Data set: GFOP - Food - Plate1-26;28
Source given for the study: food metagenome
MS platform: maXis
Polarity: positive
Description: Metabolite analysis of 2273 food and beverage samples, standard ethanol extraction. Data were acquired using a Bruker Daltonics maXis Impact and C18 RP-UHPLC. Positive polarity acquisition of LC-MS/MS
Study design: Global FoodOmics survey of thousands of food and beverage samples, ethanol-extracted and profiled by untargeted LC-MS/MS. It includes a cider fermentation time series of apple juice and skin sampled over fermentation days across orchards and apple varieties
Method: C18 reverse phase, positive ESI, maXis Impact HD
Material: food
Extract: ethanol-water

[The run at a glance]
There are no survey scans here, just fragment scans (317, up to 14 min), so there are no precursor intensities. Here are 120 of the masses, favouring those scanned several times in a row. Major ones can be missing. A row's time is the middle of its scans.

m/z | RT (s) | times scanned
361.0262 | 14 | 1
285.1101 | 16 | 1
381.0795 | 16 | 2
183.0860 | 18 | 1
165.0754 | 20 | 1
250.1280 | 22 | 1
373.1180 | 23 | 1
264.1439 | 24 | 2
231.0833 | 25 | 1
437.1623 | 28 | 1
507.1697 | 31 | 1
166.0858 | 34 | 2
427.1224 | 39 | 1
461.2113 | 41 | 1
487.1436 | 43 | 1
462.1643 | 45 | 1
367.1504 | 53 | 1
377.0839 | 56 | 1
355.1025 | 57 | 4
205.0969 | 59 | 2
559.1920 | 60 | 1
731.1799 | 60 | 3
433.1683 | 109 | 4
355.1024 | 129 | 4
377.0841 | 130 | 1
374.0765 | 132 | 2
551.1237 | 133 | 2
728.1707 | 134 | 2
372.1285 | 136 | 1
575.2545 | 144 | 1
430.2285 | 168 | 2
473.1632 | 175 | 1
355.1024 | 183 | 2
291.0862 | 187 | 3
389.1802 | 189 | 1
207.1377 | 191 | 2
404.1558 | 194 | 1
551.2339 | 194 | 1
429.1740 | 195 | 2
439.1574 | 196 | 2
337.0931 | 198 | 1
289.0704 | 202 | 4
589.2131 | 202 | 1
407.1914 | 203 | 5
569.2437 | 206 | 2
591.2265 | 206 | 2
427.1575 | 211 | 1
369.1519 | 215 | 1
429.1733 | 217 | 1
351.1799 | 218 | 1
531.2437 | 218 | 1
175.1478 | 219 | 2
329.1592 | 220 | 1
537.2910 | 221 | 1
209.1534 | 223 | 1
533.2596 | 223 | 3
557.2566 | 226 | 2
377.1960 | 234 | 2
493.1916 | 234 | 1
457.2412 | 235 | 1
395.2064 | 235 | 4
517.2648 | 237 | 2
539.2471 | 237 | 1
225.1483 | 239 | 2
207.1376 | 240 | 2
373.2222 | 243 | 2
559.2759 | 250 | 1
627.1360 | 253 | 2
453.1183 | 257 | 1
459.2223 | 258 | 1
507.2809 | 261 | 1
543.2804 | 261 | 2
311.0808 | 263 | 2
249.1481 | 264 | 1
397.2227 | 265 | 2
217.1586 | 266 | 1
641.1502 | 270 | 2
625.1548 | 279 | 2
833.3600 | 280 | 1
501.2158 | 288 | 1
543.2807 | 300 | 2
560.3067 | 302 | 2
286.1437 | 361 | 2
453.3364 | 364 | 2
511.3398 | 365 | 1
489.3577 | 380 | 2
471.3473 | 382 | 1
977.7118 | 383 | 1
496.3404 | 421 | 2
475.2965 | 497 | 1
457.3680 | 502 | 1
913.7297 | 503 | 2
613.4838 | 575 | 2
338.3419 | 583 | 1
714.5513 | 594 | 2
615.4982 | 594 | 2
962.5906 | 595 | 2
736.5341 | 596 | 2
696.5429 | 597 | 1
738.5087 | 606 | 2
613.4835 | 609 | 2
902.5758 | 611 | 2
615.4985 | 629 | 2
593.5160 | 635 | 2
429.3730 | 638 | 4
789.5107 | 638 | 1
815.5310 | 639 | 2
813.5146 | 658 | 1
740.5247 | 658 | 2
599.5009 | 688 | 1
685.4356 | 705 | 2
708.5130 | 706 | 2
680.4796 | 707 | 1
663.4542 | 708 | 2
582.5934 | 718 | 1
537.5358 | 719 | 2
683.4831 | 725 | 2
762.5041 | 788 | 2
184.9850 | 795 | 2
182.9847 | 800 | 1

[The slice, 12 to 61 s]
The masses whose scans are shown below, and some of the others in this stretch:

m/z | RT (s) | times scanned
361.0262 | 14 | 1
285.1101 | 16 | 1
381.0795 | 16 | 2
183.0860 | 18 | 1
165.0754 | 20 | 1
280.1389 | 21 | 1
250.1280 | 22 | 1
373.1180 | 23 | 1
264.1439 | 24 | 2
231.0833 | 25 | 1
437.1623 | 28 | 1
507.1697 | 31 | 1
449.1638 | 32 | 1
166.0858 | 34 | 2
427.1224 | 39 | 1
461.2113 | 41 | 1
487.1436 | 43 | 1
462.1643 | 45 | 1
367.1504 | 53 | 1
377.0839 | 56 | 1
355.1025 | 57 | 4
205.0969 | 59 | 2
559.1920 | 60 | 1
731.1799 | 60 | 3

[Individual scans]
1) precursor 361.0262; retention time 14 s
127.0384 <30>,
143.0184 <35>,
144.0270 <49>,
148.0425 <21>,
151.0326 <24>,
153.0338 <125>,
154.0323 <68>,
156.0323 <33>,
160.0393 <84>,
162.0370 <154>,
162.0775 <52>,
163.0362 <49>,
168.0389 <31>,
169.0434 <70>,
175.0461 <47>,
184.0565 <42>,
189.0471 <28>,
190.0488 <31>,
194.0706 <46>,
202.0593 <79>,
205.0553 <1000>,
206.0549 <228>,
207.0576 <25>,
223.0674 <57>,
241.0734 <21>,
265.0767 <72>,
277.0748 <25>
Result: Likely inorganic or metal-containing ion. This scan alone may not settle the call.

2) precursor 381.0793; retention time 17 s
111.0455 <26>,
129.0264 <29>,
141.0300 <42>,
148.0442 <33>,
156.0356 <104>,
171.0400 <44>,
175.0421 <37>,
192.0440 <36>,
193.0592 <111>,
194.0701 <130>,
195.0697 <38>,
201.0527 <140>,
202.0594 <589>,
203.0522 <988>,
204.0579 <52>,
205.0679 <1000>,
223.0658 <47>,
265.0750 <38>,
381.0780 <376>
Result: Tentative composition C15H18NaO10+. This scan alone may not settle the call.
Fragment ions: 381.0780: precursor; 203.0522: C6H12NaO6+; 202.0594: C10H11NaO3+•; 201.0527: C10H10NaO3+; 194.0701: C12H11NaO+•; 141.0300: C8H6NaO+

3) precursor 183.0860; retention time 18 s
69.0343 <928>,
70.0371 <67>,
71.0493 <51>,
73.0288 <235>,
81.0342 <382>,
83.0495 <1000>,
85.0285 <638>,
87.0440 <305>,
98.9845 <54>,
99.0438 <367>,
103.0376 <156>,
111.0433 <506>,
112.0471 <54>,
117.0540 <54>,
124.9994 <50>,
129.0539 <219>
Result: [M+H]+ of C6H14O6. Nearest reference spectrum Mannitol, C(O)(CO)C(O)C(O)C(O)CO; the fit is partial, so an isomer is as likely.
Fragment ions: 129.0539: C6H9O3+ loss of 3 H2O; 117.0540: C5H9O3+; 111.0433: C6H7O2+; 99.0438: C5H7O2+; 87.0440: C4H7O2+; 85.0285: C4H5O2+; 83.0495: C5H7O+; 81.0342: C5H5O+; 73.0288: C3H5O2+; 71.0493: C4H7O+; 69.0343: C4H5O+

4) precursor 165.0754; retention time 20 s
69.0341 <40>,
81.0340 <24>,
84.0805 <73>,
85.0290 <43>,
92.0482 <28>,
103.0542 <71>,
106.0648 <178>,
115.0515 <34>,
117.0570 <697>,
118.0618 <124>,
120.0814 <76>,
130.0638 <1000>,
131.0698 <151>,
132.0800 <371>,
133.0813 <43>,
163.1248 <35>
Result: Ion C6H13O5+, likely [M+H]+ of C6H12O5; structure open.

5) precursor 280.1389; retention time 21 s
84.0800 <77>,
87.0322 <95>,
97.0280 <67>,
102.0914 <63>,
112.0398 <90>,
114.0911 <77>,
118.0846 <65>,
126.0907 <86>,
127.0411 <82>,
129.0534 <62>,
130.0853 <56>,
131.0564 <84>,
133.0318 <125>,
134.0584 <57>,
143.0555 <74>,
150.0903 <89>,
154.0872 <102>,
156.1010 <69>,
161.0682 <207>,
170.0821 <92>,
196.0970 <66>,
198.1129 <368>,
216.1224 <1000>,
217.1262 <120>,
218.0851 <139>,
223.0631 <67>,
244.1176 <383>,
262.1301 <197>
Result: Ion C11H22NO7+, likely [M+H]+ of C11H21NO7; structure open. Likely class: Carboxylic acids and derivatives.
Fragment ions: 244.1176: C11H18NO5+ loss of 2 H2O; 216.1224: C10H18NO4+ loss of CH2O2 + H2O; 198.1129: C10H16NO3+; 196.0970: C10H14NO3+; 156.1010: C8H14NO2+; 150.0903: C9H12NO+; 130.0853: C6H12NO2+; 129.0534: C6H9O3+; 126.0907: C7H12NO+; 114.0911: C6H12NO+; 112.0398: C5H6NO2+; 102.0914: C5H12NO+; 97.0280: C5H5O2+; 84.0800: C5H10N+
Chance of each structure for C11H21NO7 [M+H]+: CC(C)C(NCC(=O)C(O)C(O)C(O)CO)C(=O)O 22%; N-(1-Deoxy-1-fructosyl)valine, CC(C)C(NCC1(O)OC(CO)C(O)C1O)C(=O)O 20%; N-(1-deoxy-fructopyranos-1-yl)-valine betaine, CC(C)C(NCC1(O)OCC(O)C(O)C1O)C(=O)O 19%; CC(C)C(NC(C=O)C(O)C(O)C(O)CO)C(=O)O 8%; none of these 31%

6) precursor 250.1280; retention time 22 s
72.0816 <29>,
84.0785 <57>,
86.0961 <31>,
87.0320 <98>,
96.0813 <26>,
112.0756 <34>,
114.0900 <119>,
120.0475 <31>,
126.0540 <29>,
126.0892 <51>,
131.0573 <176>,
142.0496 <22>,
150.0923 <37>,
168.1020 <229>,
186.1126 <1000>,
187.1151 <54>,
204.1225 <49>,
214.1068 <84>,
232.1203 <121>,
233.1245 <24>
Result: Ion C10H20NO6+, likely [M+H]+ of C10H19NO6; structure open. Likely class: Carboxylic acids and derivatives.
Fragment ions: 214.1068: C10H16NO4+ loss of 2 H2O; 204.1225: C9H18NO4+ loss of CH2O2; 186.1126: C9H16NO3+ loss of CH2O2 + H2O; 168.1020: C9H14NO2+
Chance of each structure for C10H19NO6 [M+H]+: CC(C)C(NCC(=O)C(O)C(O)CO)C(=O)O 30%; O=C(O)CCCCNCC1(O)OCC(O)C1O 8%; none of these 62%

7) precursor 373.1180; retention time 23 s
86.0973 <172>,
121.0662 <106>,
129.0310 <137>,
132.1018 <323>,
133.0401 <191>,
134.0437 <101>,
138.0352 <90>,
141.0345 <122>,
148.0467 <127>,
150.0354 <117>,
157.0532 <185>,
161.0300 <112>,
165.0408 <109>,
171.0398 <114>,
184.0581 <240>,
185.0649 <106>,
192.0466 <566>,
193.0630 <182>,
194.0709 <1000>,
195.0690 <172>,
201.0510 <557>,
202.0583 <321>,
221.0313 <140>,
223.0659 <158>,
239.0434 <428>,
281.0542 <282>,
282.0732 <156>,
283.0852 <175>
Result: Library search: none. No confident formula. By mass alone: 171.0398 C6H7N2O4+, 132.1018 C6H14NO2+.

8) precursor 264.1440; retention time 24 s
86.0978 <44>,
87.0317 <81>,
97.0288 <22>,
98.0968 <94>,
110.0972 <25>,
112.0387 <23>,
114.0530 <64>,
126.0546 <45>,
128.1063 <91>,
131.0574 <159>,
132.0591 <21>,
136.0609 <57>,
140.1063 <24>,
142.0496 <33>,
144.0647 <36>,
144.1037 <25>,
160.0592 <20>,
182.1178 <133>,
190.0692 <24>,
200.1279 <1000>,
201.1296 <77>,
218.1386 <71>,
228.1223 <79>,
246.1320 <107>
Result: Ion C11H22NO6+, likely [M+H]+ of C11H21NO6; structure open.
Fragment ions: 246.1320: C11H20NO5+ loss of H2O; 228.1223: C11H18NO4+ loss of 2 H2O; 218.1386: C10H20NO4+ loss of CH2O2; 200.1279: C10H18NO3+ loss of CH2O2 + H2O; 182.1178: C10H16NO2+; 136.0609: C4H10NO4+; 128.1063: C7H14NO+; 126.0546: C6H8NO2+; 98.0968: C6H12N+
Chance of each structure for C11H21NO6 [M+H]+: CC(C)CC(NCC(=O)C(O)C(O)CO)C(=O)O 19%; CC(C)CC(NCC1(O)OCC(O)C1O)C(=O)O (in silico) 16%; none of these 65%

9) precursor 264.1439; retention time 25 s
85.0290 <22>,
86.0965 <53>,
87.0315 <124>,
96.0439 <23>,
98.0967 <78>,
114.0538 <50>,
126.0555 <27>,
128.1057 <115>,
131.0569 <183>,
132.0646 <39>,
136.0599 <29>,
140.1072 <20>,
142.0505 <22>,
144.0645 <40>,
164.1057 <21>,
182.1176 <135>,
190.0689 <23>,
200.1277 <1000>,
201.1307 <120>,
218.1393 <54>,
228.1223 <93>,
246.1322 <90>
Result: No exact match. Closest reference: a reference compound, CC(C)(C)C(N)C(=O)OCC(=O)C(O)C(O)C(O)CO ([M+H]+ 294.1547), shifted by -30.0106 (-CH2O). Likely C11H21NO6, observed as [M+H]+. Treat the relationship as a lead only.
Fragment ions: 246.1322: C11H20NO5+ loss of H2O; 228.1223: C11H18NO4+ loss of 2 H2O; 218.1393: C10H20NO4+ loss of CH2O2; 200.1277: C10H18NO3+ loss of CH2O2 + H2O; 182.1176: C10H16NO2+; 164.1057: C10H14NO+; 140.1072: C8H14NO+; 128.1057: C7H14NO+; 126.0555: C6H8NO2+; 98.0967: C6H12N+; 86.0965: C5H12N+; 85.0290: C4H5O2+

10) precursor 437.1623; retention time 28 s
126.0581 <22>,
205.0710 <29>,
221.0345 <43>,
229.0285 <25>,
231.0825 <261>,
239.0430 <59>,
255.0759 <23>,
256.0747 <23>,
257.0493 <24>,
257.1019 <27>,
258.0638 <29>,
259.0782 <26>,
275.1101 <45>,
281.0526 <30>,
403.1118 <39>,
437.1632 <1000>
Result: Ion C16H30NaO12+, likely [M+Na]+ of C16H30O12; structure open. Another ion of the same compound would help confirm this.
Fragment ions: 437.1632: precursor; 275.1101: C10H20NaO7+; 259.0782: C9H16NaO7+; 257.0493: C7H13O10+; 231.0825: C8H16NaO6+; 205.0710: C8H13O6+

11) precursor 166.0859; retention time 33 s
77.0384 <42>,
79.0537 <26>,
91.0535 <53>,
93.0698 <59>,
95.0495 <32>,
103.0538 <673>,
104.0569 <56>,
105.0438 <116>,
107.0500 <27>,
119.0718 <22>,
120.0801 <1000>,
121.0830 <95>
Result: C9H11NO2, seen as [M+H]+. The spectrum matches Phenylalanine, NC(Cc1ccccc1)C(=O)O (MSI level 2).
Fragment ions: 120.0801: C8H10N+ phenylalanine immonium; 103.0538: C8H7+ loss of CH5NO2; 95.0495: C6H7O+ loss of C3H5NO; 93.0698: C7H9+ (piece *Cc1ccccc1); 91.0535: C7H7+ benzyl/tropylium; 79.0537: C6H7+ (piece *c1ccccc1)

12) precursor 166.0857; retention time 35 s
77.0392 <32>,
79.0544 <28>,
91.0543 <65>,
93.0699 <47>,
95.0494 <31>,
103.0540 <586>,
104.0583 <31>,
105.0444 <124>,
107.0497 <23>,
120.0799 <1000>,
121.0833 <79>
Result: Level 2: Phenylalanine | C9H11NO2 | [M+H]+ | NC(Cc1ccccc1)C(=O)O.
Fragment ions: 120.0799: C8H10N+ phenylalanine immonium; 103.0540: C8H7+ loss of CH5NO2; 95.0494: C6H7O+ loss of C3H5NO; 93.0699: C7H9+ (piece *Cc1ccccc1); 91.0543: C7H7+ benzyl/tropylium; 79.0544: C6H7+ (piece *c1ccccc1)

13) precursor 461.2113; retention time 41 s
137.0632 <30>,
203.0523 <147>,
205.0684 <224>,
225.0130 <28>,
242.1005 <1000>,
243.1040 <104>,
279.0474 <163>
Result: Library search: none. No confident formula.

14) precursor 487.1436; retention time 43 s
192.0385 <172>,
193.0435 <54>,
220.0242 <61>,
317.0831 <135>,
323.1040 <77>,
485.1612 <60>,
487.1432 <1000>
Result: Tentative composition C19H28NaO13+.
Fragment ions: 487.1432: precursor; 317.0831: C11H18NaO9+; 192.0385: C8H9NaO4+•
Chance of each structure for C19H28O13 [M+Na]+: COc1cc(OC2OC(COC3OCC(O)(CO)C3O)C(O)C(O)C2O)cc(OC)c1O 16%; COc1cc(OC2OC(COC3COC(O)(CO)C3O)C(O)C(O)C2O)cc(OC)c1O 10%; COc1cc(OC2OC(COC3OCC(O)(CO)C3O)C(O)C(O)C2O)cc(O)c1OC 5%; COc1cc(OC2OC(COC3OCC(O)C(O)C3O)C(O)C(O)C2O)cc(OC)c1O (in silico) 3%; none of these 66%

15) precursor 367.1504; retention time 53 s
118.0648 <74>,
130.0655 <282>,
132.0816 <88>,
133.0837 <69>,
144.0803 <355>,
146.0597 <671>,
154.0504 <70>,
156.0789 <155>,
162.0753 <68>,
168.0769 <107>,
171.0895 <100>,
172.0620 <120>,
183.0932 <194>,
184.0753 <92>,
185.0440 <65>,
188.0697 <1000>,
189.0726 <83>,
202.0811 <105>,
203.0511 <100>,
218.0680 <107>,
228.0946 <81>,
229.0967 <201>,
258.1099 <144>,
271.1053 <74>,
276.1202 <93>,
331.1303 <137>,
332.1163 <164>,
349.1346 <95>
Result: [M+H]+ of C17H22N2O7. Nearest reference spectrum 1-beta-D-Glucopyranosyl-L-tryptophan, NC(Cc1cn(C2OC(CO)C(O)C(O)C2O)c2ccccc12)C(=O)O; the fit is partial, so an isomer is as likely.
Fragment ions: 258.1099: C12H18O6+•; 229.0967: C13H13N2O2+; 218.0680: C11H10N2O3+•; 188.0697: C11H10NO2+; 184.0753: C12H10NO+; 172.0620: C10H8N2O+•; 168.0769: C9H12O3+•; 154.0504: C7H8NO3+; 146.0597: C9H8NO+; 144.0803: C10H10N+; 130.0655: C9H8N+; 118.0648: C8H8N+

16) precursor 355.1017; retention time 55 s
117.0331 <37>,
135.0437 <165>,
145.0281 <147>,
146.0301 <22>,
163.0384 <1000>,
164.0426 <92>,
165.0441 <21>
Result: Neutral formula C16H18O9 ([M+H]+); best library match Chlorogenic Acid, SMILES O=C(C=Cc1ccc(O)c(O)c1)OC1CC(O)(C(=O)O)CC(O)C1O. Could also be Cryptochlorogenic acid (O=C(C=Cc1ccc(O)c(O)c1)OC1C(O)CC(O)(C(=O)O)CC1O).
Fragment ions: 163.0384: C9H7O3+; 145.0281: C9H5O2+; 135.0437: C8H7O2+; 117.0331: C8H5O+

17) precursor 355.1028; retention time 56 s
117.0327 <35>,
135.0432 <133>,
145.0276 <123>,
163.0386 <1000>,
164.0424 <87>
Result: [M+H]+, C16H18O9, O=C(C=Cc1ccc(O)c(O)c1)OC1CC(O)(C(=O)O)CC(O)C1O, Chlorogenic Acid [level 2] The spectrum does not separate it from Cryptochlorogenic acid (O=C(C=Cc1ccc(O)c(O)c1)OC1C(O)CC(O)(C(=O)O)CC1O).
Fragment ions: 163.0386: C9H7O3+; 145.0276: C9H5O2+; 135.0432: C8H7O2+; 117.0327: C8H5O+

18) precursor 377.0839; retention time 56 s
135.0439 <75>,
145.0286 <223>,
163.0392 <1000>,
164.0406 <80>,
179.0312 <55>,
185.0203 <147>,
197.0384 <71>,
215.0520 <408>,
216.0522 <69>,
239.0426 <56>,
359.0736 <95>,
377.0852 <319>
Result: Appears at about the same time as scan 16, and together they fit one molecule, C16H18O9, as [M+H]+ there and [M+Na]+ here. Neutral formula C16H18O9 ([M+Na]+); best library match Chlorogenic Acid, SMILES C1C(OC(=O)C=Cc2ccc(O)c(O)c2)C(O)C(O)CC1(O)C(=O)O.
Fragment ions: 377.0852: precursor; 215.0520: C7H12NaO6+; 185.0203: C9H6NaO3+; 179.0312: C7H8NaO4+; 163.0392: C9H7O3+ caffeoyl acylium; 145.0286: C9H5O2+; 135.0439: C8H7O2+ (piece *C=Cc1ccc(O)c(O)c1)

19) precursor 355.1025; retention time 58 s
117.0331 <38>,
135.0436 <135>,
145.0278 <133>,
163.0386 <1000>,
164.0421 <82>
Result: Level 2: Chlorogenic Acid | C16H18O9 | [M+H]+ | O=C(C=Cc1ccc(O)c(O)c1)OC1CC(O)(C(=O)O)CC(O)C1O The isomer Cryptochlorogenic acid (O=C(C=Cc1ccc(O)c(O)c1)OC1C(O)CC(O)(C(=O)O)CC1O) fits about as well.
Fragment ions: 163.0386: C9H7O3+; 145.0278: C9H5O2+; 135.0436: C8H7O2+; 117.0331: C8H5O+

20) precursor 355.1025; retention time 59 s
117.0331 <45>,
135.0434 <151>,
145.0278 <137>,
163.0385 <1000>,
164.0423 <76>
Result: Chlorogenic Acid, C16H18O9, [M+H]+, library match (level 2). SMILES O=C(C=Cc1ccc(O)c(O)c1)OC1CC(O)(C(=O)O)CC(O)C1O The isomer Cryptochlorogenic acid (O=C(C=Cc1ccc(O)c(O)c1)OC1C(O)CC(O)(C(=O)O)CC1O) fits about as well.
Fragment ions: 163.0385: C9H7O3+; 145.0278: C9H5O2+; 135.0434: C8H7O2+; 117.0331: C8H5O+

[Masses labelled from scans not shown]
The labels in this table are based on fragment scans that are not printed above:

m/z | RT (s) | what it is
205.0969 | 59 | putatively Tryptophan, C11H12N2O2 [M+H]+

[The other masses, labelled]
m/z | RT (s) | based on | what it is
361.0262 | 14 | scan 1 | probably an inorganic or metal-containing ion
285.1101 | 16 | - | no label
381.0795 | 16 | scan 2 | tentatively C15H18NaO10+
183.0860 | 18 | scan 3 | tentatively Mannitol or an isomer, C6H14O6 [M+H]+
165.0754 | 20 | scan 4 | probably C6H12O5 [M+H]+
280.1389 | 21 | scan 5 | probably C11H21NO7 [M+H]+
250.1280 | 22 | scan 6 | probably C10H19NO6 [M+H]+
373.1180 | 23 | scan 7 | no label
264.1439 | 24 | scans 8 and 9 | probably C11H21NO6 [M+H]+
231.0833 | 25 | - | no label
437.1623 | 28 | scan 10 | probably C16H30O12 [M+Na]+
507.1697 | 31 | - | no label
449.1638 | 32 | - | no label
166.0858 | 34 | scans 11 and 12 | putatively Phenylalanine, C9H11NO2 [M+H]+
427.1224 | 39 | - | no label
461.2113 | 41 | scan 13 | no label
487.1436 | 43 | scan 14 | tentatively C19H28NaO13+
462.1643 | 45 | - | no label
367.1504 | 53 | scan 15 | tentatively 1-beta-D-Glucopyranosyl-L-tryptophan or an isomer, C17H22N2O7 [M+H]+
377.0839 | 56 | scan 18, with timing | probably [M+Na]+ of the molecule that gives 355.1025 (putatively Chlorogenic Acid or an isomer)
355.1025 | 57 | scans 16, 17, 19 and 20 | putatively Chlorogenic Acid or an isomer, C16H18O9 [M+H]+
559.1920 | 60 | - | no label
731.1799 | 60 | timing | probably [2M+Na]+ of the molecule that gives 355.1025 (putatively Chlorogenic Acid or an isomer)

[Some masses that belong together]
- At 57 s, 3 masses probably come from one molecule, putatively Chlorogenic Acid or an isomer (C16H18O9): 355.1025 [M+H]+, 377.0839 [M+Na]+ and 731.1799 [2M+Na]+.